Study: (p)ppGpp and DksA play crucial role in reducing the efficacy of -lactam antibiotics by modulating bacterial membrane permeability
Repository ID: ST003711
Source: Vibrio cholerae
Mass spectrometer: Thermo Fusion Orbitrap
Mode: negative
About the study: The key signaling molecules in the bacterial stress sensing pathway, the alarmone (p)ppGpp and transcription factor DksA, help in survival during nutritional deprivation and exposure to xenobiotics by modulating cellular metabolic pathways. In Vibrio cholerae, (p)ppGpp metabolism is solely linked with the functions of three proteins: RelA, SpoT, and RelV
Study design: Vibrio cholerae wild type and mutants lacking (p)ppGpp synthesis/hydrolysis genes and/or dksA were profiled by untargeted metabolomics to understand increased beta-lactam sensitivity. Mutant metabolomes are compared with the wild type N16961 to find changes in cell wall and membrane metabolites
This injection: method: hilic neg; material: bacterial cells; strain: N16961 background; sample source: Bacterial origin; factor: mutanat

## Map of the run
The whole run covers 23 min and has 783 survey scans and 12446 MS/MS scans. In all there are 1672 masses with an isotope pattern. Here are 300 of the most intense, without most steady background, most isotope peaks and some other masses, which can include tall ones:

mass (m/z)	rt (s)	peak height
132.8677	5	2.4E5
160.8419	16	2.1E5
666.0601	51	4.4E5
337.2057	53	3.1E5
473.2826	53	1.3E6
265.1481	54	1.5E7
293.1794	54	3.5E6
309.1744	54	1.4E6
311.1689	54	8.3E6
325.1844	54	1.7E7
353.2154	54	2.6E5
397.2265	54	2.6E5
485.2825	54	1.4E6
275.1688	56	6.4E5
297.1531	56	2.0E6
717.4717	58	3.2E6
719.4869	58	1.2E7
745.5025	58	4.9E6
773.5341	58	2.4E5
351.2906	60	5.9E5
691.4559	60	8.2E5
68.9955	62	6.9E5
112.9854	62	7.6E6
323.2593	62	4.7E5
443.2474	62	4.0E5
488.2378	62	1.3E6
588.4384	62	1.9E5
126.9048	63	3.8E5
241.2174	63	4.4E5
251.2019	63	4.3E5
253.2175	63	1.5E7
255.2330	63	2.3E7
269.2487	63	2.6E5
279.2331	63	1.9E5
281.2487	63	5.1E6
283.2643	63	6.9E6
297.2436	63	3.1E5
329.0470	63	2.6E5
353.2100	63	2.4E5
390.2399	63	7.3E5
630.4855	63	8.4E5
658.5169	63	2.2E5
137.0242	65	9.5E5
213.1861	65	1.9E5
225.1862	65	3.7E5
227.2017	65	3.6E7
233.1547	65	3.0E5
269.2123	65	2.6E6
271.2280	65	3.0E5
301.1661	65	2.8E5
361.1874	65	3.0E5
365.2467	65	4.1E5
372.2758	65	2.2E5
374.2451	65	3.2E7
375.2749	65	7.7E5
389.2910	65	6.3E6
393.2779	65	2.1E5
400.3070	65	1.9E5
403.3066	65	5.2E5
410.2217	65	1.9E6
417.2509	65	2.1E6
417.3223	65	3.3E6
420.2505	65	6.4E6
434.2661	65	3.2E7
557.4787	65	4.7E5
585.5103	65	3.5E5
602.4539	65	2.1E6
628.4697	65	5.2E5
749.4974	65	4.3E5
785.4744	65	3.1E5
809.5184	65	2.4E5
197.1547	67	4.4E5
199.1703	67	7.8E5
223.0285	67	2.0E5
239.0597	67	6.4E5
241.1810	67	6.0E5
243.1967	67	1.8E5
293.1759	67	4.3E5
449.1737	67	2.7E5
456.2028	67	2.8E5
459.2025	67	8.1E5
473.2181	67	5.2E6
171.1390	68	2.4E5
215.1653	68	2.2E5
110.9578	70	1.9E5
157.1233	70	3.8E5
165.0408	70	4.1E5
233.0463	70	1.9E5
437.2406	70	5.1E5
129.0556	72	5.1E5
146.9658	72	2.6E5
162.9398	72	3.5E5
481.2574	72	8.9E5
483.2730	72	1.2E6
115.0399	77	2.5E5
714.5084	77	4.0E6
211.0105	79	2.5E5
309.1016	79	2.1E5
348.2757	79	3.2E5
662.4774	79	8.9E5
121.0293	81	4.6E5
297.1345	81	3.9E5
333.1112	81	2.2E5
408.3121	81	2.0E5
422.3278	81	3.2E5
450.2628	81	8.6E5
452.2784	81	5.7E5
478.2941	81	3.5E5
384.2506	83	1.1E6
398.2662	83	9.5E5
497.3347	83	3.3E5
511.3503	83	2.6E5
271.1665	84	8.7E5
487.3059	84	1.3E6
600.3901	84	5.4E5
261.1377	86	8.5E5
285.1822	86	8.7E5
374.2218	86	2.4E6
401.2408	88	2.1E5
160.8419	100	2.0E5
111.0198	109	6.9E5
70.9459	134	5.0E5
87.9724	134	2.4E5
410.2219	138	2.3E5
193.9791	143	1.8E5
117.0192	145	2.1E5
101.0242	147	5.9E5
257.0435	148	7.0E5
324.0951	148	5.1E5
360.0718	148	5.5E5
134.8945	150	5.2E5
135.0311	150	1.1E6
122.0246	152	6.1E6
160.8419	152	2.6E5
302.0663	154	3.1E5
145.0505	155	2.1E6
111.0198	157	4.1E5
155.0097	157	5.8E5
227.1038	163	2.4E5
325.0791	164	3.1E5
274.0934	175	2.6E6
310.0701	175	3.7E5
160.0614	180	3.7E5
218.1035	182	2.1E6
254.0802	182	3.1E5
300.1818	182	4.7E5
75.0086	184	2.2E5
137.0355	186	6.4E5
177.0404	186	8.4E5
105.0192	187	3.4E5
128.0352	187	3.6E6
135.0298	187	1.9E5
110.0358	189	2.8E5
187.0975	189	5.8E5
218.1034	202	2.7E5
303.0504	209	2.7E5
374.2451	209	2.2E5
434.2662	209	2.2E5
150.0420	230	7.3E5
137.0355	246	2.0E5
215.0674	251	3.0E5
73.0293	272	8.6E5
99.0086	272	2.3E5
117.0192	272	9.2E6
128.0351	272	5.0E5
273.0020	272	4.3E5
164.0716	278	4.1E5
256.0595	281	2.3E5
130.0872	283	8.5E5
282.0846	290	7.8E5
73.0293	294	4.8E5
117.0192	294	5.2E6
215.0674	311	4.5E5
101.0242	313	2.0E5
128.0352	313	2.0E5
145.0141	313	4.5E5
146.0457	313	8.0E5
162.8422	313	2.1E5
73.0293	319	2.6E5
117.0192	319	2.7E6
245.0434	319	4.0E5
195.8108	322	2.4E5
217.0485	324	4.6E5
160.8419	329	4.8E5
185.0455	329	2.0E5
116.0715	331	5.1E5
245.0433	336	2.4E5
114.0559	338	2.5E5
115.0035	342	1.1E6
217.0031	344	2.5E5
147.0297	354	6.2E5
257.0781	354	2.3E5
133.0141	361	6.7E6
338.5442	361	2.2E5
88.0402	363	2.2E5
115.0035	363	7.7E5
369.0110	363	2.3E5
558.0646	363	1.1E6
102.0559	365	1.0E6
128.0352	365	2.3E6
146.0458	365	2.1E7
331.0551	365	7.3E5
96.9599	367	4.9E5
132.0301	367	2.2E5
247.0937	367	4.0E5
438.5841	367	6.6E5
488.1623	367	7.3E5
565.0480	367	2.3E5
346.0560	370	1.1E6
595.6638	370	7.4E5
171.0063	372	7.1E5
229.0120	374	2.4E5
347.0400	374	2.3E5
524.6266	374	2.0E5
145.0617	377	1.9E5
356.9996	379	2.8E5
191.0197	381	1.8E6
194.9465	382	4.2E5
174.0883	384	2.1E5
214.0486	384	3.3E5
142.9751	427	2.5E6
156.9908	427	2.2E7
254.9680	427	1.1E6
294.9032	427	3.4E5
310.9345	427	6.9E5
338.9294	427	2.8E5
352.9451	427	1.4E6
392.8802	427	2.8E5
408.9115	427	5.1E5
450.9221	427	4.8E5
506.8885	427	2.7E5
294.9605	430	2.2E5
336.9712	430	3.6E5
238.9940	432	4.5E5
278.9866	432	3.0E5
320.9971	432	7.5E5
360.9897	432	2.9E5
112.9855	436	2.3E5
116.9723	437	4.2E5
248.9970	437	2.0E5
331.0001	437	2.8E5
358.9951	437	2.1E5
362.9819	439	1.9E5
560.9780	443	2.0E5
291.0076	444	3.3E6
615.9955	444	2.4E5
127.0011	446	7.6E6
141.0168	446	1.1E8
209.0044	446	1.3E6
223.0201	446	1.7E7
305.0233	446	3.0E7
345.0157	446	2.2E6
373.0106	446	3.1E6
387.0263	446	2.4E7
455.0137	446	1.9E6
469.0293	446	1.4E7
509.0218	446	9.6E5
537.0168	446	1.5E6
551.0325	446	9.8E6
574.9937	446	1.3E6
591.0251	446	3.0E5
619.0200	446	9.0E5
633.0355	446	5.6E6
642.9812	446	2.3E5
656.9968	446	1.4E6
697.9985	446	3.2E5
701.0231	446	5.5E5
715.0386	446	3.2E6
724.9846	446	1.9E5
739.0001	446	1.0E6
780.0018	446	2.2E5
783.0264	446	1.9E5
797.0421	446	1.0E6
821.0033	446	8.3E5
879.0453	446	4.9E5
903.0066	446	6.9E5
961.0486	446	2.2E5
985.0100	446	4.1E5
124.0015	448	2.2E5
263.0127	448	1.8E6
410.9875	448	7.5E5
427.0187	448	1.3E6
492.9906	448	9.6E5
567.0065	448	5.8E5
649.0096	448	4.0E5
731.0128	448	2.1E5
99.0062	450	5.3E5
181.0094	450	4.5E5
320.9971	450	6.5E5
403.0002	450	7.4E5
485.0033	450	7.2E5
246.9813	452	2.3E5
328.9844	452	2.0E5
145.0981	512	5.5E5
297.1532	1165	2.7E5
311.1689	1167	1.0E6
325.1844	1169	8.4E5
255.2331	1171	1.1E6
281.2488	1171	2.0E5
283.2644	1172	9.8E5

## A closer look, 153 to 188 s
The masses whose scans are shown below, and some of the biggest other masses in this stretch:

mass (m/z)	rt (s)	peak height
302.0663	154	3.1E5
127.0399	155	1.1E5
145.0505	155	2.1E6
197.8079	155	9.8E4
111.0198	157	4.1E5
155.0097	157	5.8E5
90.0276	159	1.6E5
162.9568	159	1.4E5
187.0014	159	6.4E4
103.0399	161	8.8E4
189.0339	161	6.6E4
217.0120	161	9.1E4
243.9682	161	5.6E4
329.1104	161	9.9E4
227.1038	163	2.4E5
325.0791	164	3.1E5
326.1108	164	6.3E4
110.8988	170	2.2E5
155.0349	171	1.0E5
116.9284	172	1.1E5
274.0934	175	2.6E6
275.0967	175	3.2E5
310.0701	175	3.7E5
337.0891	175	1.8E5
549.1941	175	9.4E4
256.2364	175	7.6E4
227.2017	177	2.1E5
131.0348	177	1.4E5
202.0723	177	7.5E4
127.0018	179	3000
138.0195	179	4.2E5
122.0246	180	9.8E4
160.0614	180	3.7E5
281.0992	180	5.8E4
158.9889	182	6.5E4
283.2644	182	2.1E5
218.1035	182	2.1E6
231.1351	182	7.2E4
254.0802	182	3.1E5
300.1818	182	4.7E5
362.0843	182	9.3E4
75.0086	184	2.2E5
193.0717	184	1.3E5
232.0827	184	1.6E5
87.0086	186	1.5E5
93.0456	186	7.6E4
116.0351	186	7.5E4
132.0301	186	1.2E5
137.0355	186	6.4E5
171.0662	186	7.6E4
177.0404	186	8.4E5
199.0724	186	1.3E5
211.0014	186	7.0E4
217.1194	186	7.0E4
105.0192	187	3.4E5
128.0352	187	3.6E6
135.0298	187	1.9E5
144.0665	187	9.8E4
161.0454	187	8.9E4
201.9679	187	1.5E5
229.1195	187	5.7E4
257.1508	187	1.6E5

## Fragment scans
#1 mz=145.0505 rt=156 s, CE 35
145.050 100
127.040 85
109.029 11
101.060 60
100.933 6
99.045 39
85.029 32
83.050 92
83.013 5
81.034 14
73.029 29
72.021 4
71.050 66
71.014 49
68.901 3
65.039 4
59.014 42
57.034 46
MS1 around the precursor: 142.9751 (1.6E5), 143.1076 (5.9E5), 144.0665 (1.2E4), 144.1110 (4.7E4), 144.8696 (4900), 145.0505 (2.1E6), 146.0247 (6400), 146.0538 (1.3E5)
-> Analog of 3-Hydroxyglutaric acid (O=C(O)CC(O)CC(=O)O); mass difference -1.9793, +CH2 -O. Ion C6H9O4-, neutral C6H10O4. Treat the relationship as a lead only.
Peaks:
145.050: precursor
127.040: C6H7O3- loss of H2O
101.060: C5H9O2- loss of CO2
99.045: C5H7O2- loss of CH2O2
85.029: C4H5O2- loss of C2H4O2
83.050: C5H7O- loss of CH2O3
59.014: C2H3O2- loss of C4H6O2
57.034: C3H5O- loss of C3H4O3

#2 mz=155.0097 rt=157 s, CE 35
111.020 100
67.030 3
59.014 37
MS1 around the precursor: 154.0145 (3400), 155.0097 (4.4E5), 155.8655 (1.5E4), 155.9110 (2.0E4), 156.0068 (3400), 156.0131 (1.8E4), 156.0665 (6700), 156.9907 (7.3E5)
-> Ion C5H3N2O4-, likely [M-H]- of C5H4N2O4; structure open. Confidence 0.97.
Peaks:
111.020: C4H3N2O2- loss of CO2
59.014: C2H3O2- loss of C3N2O2
Possible structures for C5H4N2O4 [M-H]- (probability):
Orotic acid, O=C(O)c1cc(O)nc(O)n1: 0.15
something else: 0.85

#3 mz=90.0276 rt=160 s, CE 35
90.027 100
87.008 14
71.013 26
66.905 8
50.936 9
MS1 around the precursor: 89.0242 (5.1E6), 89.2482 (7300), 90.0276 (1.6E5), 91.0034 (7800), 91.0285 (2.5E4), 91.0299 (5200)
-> Ion formula probably C3H5O3-. The selected precursor is its M+1 isotope peak.

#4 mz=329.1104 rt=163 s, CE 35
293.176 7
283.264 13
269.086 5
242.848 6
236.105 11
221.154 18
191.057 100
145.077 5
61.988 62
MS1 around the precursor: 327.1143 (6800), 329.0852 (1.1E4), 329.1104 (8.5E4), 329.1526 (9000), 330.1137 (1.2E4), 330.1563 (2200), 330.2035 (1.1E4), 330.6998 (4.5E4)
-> Candidate ion formulas, none certain: C12H17N4O7-, score 0.78. If C12H17N4O7-: fragments: 191.057 C8H7N4O2-, 145.077 C9H9N2-.

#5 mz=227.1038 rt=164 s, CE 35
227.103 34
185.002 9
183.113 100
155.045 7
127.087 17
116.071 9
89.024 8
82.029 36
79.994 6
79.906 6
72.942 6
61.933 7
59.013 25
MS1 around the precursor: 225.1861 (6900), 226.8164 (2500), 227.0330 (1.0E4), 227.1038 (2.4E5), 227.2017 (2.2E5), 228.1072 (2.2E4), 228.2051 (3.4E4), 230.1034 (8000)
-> [M-H]- of C10H16N2O4; probably Pyroglutamylvaline, CC(C)C(NC(=O)C1CCC(=O)N1)C(=O)O or a near isomer. Confidence 0.81. Likely class: Carboxylic acids and derivatives. The spectrum may be mixed.
Peaks:
227.103: precursor
183.113: C9H15N2O2- loss of CO2
155.045: C6H7N2O3- loss of C4H8O
127.087: C6H11N2O-
116.071: C5H10NO2-
89.024: C3H5O3-
82.029: C4H4NO-
59.013: C2H3O2-

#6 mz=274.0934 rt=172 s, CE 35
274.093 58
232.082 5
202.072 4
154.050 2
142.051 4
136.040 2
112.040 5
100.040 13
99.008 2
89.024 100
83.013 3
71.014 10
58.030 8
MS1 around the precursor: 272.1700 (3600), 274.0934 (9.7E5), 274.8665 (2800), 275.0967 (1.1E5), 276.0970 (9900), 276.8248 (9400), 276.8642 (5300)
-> The ion is C11H16NO7-. Possibly formed in the source. Confidence 1.00.
Peaks:
274.093: precursor
232.082: C9H14NO6- loss of C2H2O
142.051: C6H8NO3-
112.040: C5H6NO2-
100.040: C4H6NO2-
89.024: C3H5O3-
71.014: C3H3O2-
58.030: C2H4NO-

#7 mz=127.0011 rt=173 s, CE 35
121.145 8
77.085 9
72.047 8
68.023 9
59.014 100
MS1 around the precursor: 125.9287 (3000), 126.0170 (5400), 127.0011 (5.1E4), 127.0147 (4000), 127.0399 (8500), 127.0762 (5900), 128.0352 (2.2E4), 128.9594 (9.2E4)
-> [M+Na-2H]- of C3H6O4; best candidate, uncertain: Glyceric acid, O=C(O)C(O)CO. This ion alone may not settle the call. Confidence 0.58.
Peaks:
59.014: C2H3O2- loss of CHNaO2

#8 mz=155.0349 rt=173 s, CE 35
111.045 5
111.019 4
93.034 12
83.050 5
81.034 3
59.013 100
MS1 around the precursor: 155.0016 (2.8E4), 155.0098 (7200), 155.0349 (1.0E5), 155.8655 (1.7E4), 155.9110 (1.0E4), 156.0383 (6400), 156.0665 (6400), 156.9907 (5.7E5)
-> The ion is C7H7O4-. Confidence 0.99.
Peaks:
111.045: C6H7O2- loss of CO2
93.034: C6H5O- loss of CH2O3
83.050: C5H7O- loss of C2O3
59.013: C2H3O2- loss of C5H4O2

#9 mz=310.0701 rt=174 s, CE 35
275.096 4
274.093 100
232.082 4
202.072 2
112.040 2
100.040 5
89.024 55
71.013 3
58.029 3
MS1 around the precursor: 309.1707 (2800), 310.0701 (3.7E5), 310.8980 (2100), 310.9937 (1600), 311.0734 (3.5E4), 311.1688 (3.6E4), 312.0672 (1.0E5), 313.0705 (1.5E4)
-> Appears at about the same time as scan 6, and the two masses fit one molecule, C11H17NO7, as [M-H]- there and [M+Cl]- here. The ion is then C11H17ClNO7-.
Peaks:
274.093: C11H16NO7- loss of HCl
232.082: C9H14NO6- loss of C2H3ClO
100.040: C4H6NO2-
89.024: C3H5O3-
Possible structures for C11H17NO7 [M+Cl]- (probability):
CC(O)=NC1C2OCC(O2)C(O)C1OC(C)C(=O)O: 0.48
CC(=O)NC1C2COC(O2)C(O)C1OC(C)C(=O)O: 0.03
something else: 0.49

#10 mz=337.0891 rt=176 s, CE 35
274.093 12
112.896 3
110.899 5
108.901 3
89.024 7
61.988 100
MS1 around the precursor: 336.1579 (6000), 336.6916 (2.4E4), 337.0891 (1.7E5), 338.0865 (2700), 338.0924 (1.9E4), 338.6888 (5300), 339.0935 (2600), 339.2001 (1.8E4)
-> Elutes with scan 9, and together they fit one molecule, C11H17NO7, as [M+Cl]- there and [M+NO3]- here. So this ion is probably C11H17N2O10-.
Peaks:
89.024: C3H5O3-

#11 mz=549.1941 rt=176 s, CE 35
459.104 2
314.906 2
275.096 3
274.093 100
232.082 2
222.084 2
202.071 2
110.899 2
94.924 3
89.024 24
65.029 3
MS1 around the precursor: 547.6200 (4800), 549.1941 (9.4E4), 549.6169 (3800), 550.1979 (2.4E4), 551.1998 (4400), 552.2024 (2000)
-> Elutes with scan 9, and the two masses fit one molecule, C11H17NO7, as [M+Cl]- there and [2M-H]- here. That would make the ion C22H33N2O14-.
Peaks:
274.093: C11H16NO7-
89.024: C3H5O3-

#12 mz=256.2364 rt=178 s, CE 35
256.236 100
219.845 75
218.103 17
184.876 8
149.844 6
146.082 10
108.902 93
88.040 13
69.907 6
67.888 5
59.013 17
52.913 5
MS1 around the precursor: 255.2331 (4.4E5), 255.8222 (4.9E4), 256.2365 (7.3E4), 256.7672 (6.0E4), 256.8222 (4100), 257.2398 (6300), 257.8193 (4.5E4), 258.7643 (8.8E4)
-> The ion is C16H31O2-. The selected precursor is its M+1 isotope peak. The spectrum may be mixed.

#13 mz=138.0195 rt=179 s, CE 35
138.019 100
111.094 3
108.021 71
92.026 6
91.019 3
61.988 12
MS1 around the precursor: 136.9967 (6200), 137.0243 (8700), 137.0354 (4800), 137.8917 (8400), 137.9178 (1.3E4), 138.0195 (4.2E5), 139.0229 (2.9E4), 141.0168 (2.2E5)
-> The ion is C6H4NO3-.

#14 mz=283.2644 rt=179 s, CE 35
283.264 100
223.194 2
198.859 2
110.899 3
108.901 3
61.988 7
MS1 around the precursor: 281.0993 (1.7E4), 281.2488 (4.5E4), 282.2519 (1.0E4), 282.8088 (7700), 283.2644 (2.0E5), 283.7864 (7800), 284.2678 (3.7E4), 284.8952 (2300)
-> Ion formula probably C18H35O2-.

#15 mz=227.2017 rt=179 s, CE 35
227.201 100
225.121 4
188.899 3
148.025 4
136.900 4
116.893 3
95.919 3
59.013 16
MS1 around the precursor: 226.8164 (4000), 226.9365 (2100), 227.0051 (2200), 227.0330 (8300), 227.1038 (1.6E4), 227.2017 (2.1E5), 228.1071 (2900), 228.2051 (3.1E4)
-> Ion C14H27O2-, likely [M-H]- of C14H28O2; structure open.

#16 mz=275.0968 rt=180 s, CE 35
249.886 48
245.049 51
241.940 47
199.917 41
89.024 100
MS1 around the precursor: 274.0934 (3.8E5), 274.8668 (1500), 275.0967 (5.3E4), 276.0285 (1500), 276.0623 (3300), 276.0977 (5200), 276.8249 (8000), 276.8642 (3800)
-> The ion is C11H16NO7-. The selected precursor is its M+1 isotope peak.

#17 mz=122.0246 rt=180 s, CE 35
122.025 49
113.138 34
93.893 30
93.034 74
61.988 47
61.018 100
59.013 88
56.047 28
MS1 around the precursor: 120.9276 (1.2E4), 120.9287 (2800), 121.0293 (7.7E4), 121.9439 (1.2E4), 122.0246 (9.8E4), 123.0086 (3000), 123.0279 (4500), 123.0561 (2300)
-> Ion formula probably C6H4NO2-. This scan alone may not settle the call.

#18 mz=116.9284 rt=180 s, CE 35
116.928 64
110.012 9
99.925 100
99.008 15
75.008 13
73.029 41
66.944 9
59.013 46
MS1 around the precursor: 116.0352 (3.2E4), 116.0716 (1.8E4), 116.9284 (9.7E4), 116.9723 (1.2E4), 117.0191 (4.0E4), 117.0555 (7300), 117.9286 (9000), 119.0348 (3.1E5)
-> No annotation.

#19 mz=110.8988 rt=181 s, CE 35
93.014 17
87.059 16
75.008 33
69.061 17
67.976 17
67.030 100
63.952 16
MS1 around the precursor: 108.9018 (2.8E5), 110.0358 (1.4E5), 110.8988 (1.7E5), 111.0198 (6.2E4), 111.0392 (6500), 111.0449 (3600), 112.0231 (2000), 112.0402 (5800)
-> Likely inorganic or metal-containing ion. This scan alone may not settle the call. Confidence 0.78.

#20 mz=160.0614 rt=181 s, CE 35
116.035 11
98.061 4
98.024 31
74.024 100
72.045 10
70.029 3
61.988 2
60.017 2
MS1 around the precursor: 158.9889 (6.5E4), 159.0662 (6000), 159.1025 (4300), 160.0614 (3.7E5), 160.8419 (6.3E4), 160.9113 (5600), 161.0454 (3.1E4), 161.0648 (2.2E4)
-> [M-H]- of C6H11NO4; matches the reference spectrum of CC(=O)NC(C(=O)O)C(C)O.
Peaks:
116.035: C4H6NO3- loss of C2H4O
98.024: C4H4NO2- loss of C2H6O2
74.024: C2H4NO2- glycinate
72.045: C3H6NO- loss of C3H4O3
70.029: C3H4NO- loss of C3H6O3

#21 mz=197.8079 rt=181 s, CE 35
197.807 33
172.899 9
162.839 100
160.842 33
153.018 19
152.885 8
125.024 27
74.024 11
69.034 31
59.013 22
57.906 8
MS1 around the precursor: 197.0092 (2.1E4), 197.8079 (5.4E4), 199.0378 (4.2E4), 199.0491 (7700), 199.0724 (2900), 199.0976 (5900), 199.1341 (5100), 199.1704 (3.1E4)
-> Likely inorganic or metal-containing ion. This scan alone may not settle the call. Confidence 0.78.

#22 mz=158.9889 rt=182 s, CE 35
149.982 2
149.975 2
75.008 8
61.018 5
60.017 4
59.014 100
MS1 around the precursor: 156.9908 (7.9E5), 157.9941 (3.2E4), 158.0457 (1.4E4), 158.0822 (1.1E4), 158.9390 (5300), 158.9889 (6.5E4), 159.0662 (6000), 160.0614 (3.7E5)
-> No confident match or formula.

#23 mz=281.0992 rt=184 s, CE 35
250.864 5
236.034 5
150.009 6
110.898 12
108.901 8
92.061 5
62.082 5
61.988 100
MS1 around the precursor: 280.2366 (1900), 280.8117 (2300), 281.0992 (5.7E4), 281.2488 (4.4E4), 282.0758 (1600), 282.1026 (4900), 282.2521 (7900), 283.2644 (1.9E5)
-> Ion formula probably C9H17N2O8-. This scan alone may not settle the call. Confidence 0.71.

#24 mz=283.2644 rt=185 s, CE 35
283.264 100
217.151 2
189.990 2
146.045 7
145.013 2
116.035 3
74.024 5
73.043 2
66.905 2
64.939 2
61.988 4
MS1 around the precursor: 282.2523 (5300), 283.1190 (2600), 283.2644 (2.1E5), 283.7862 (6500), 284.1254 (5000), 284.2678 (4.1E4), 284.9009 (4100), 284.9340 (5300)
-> Ion formula probably C18H35O2-.

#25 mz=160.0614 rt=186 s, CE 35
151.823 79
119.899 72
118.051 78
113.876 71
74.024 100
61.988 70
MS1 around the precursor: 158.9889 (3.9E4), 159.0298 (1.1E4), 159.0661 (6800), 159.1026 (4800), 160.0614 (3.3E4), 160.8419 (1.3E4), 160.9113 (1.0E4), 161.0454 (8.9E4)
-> Ion formula probably C6H10NO4-. Confidence 0.85.
Peaks:
118.051: C4H8NO3- loss of C2H2O
74.024: C2H4NO2- loss of C4H6O2

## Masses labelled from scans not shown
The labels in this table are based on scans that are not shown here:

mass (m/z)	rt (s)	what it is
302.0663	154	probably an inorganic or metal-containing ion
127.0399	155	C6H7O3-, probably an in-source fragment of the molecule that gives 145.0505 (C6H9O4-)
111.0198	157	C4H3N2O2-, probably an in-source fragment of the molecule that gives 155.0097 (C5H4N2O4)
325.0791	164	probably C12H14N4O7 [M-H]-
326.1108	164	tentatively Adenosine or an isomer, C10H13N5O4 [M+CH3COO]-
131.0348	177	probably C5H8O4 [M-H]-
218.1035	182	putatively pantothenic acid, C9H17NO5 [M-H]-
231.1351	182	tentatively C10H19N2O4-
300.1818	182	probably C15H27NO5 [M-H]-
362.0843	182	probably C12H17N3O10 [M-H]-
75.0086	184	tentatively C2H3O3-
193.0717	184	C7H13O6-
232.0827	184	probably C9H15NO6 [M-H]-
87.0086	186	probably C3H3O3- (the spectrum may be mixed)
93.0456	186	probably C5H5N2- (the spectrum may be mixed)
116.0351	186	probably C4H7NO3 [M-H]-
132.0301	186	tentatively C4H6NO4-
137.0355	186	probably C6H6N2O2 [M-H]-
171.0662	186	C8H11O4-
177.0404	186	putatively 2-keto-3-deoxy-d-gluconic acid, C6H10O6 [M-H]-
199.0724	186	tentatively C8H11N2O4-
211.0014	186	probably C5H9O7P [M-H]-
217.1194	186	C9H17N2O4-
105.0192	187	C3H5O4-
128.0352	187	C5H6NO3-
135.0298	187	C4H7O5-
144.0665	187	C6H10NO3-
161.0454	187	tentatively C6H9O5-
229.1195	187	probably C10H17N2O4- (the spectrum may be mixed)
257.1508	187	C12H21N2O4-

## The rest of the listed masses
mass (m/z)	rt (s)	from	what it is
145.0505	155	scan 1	C6H9O4-
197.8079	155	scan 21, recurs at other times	probably an inorganic or metal-containing ion (perhaps background, or a peak's tail)
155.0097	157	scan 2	probably C5H4N2O4 [M-H]-
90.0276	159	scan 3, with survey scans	probably an isotope peak of 89.0242
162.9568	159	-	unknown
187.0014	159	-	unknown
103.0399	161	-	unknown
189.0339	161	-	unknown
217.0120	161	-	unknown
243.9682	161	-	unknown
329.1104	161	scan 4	unknown
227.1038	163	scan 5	likely Pyroglutamylvaline or an isomer, C10H16N2O4 [M-H]- (the spectrum may be mixed)
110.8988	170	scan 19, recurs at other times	probably an inorganic or metal-containing ion (perhaps background, or a peak's tail)
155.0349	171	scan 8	C7H7O4-
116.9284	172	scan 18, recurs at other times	unknown (perhaps background, or a peak's tail)
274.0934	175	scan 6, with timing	probably [M-H]- of the molecule that gives 310.0701 (C11H17NO7)
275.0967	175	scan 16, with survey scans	probably an isotope peak of 274.0934
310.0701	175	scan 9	probably C11H17NO7 [M+Cl]-
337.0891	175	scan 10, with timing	probably [M+NO3]- of the molecule that gives 310.0701 (C11H17NO7)
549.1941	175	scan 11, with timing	probably [2M-H]- of the molecule that gives 310.0701 (C11H17NO7)
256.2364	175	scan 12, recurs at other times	perhaps an isotope peak of C16H31O2- (perhaps background, or a peak's tail)
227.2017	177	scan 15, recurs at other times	probably C14H28O2 [M-H]- (perhaps background, or a peak's tail)
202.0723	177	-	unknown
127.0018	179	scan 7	tentatively Glyceric acid, C3H6O4 [M+Na-2H]-
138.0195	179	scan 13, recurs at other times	probably C6H4NO3- (perhaps background, or a peak's tail)
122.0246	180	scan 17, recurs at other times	tentatively C6H4NO2- (perhaps background, or a peak's tail)
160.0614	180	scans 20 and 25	putatively CC(=O)NC(C(=O)O)C(C)O, C6H11NO4 [M-H]-
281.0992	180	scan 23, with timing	probably [M+NO3]- of the molecule that gives 218.1035 (putatively pantothenic acid)
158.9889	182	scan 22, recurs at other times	unknown (perhaps background, or a peak's tail)
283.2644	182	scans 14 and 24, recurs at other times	tentatively C18H35O2- (perhaps background, or a peak's tail)
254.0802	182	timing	probably [M+Cl]- of the molecule that gives 218.1035 (putatively pantothenic acid)
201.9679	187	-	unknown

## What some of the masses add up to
- At 157 s, 2 masses probably come from one molecule, C5H4N2O4: 155.0097 [M-H]- and 111.0198 fragment.
- At 175 s, 4 masses probably come from one molecule, C11H17NO7: 310.0701 [M+Cl]-, 274.0934 [M-H]-, 337.0891 [M+NO3]- and 549.1941 [2M-H]-.
- At 182 s, 3 masses probably come from one molecule, putatively pantothenic acid (C9H17NO5): 218.1035 [M-H]-, 254.0802 [M+Cl]- and 281.0992 [M+NO3]-.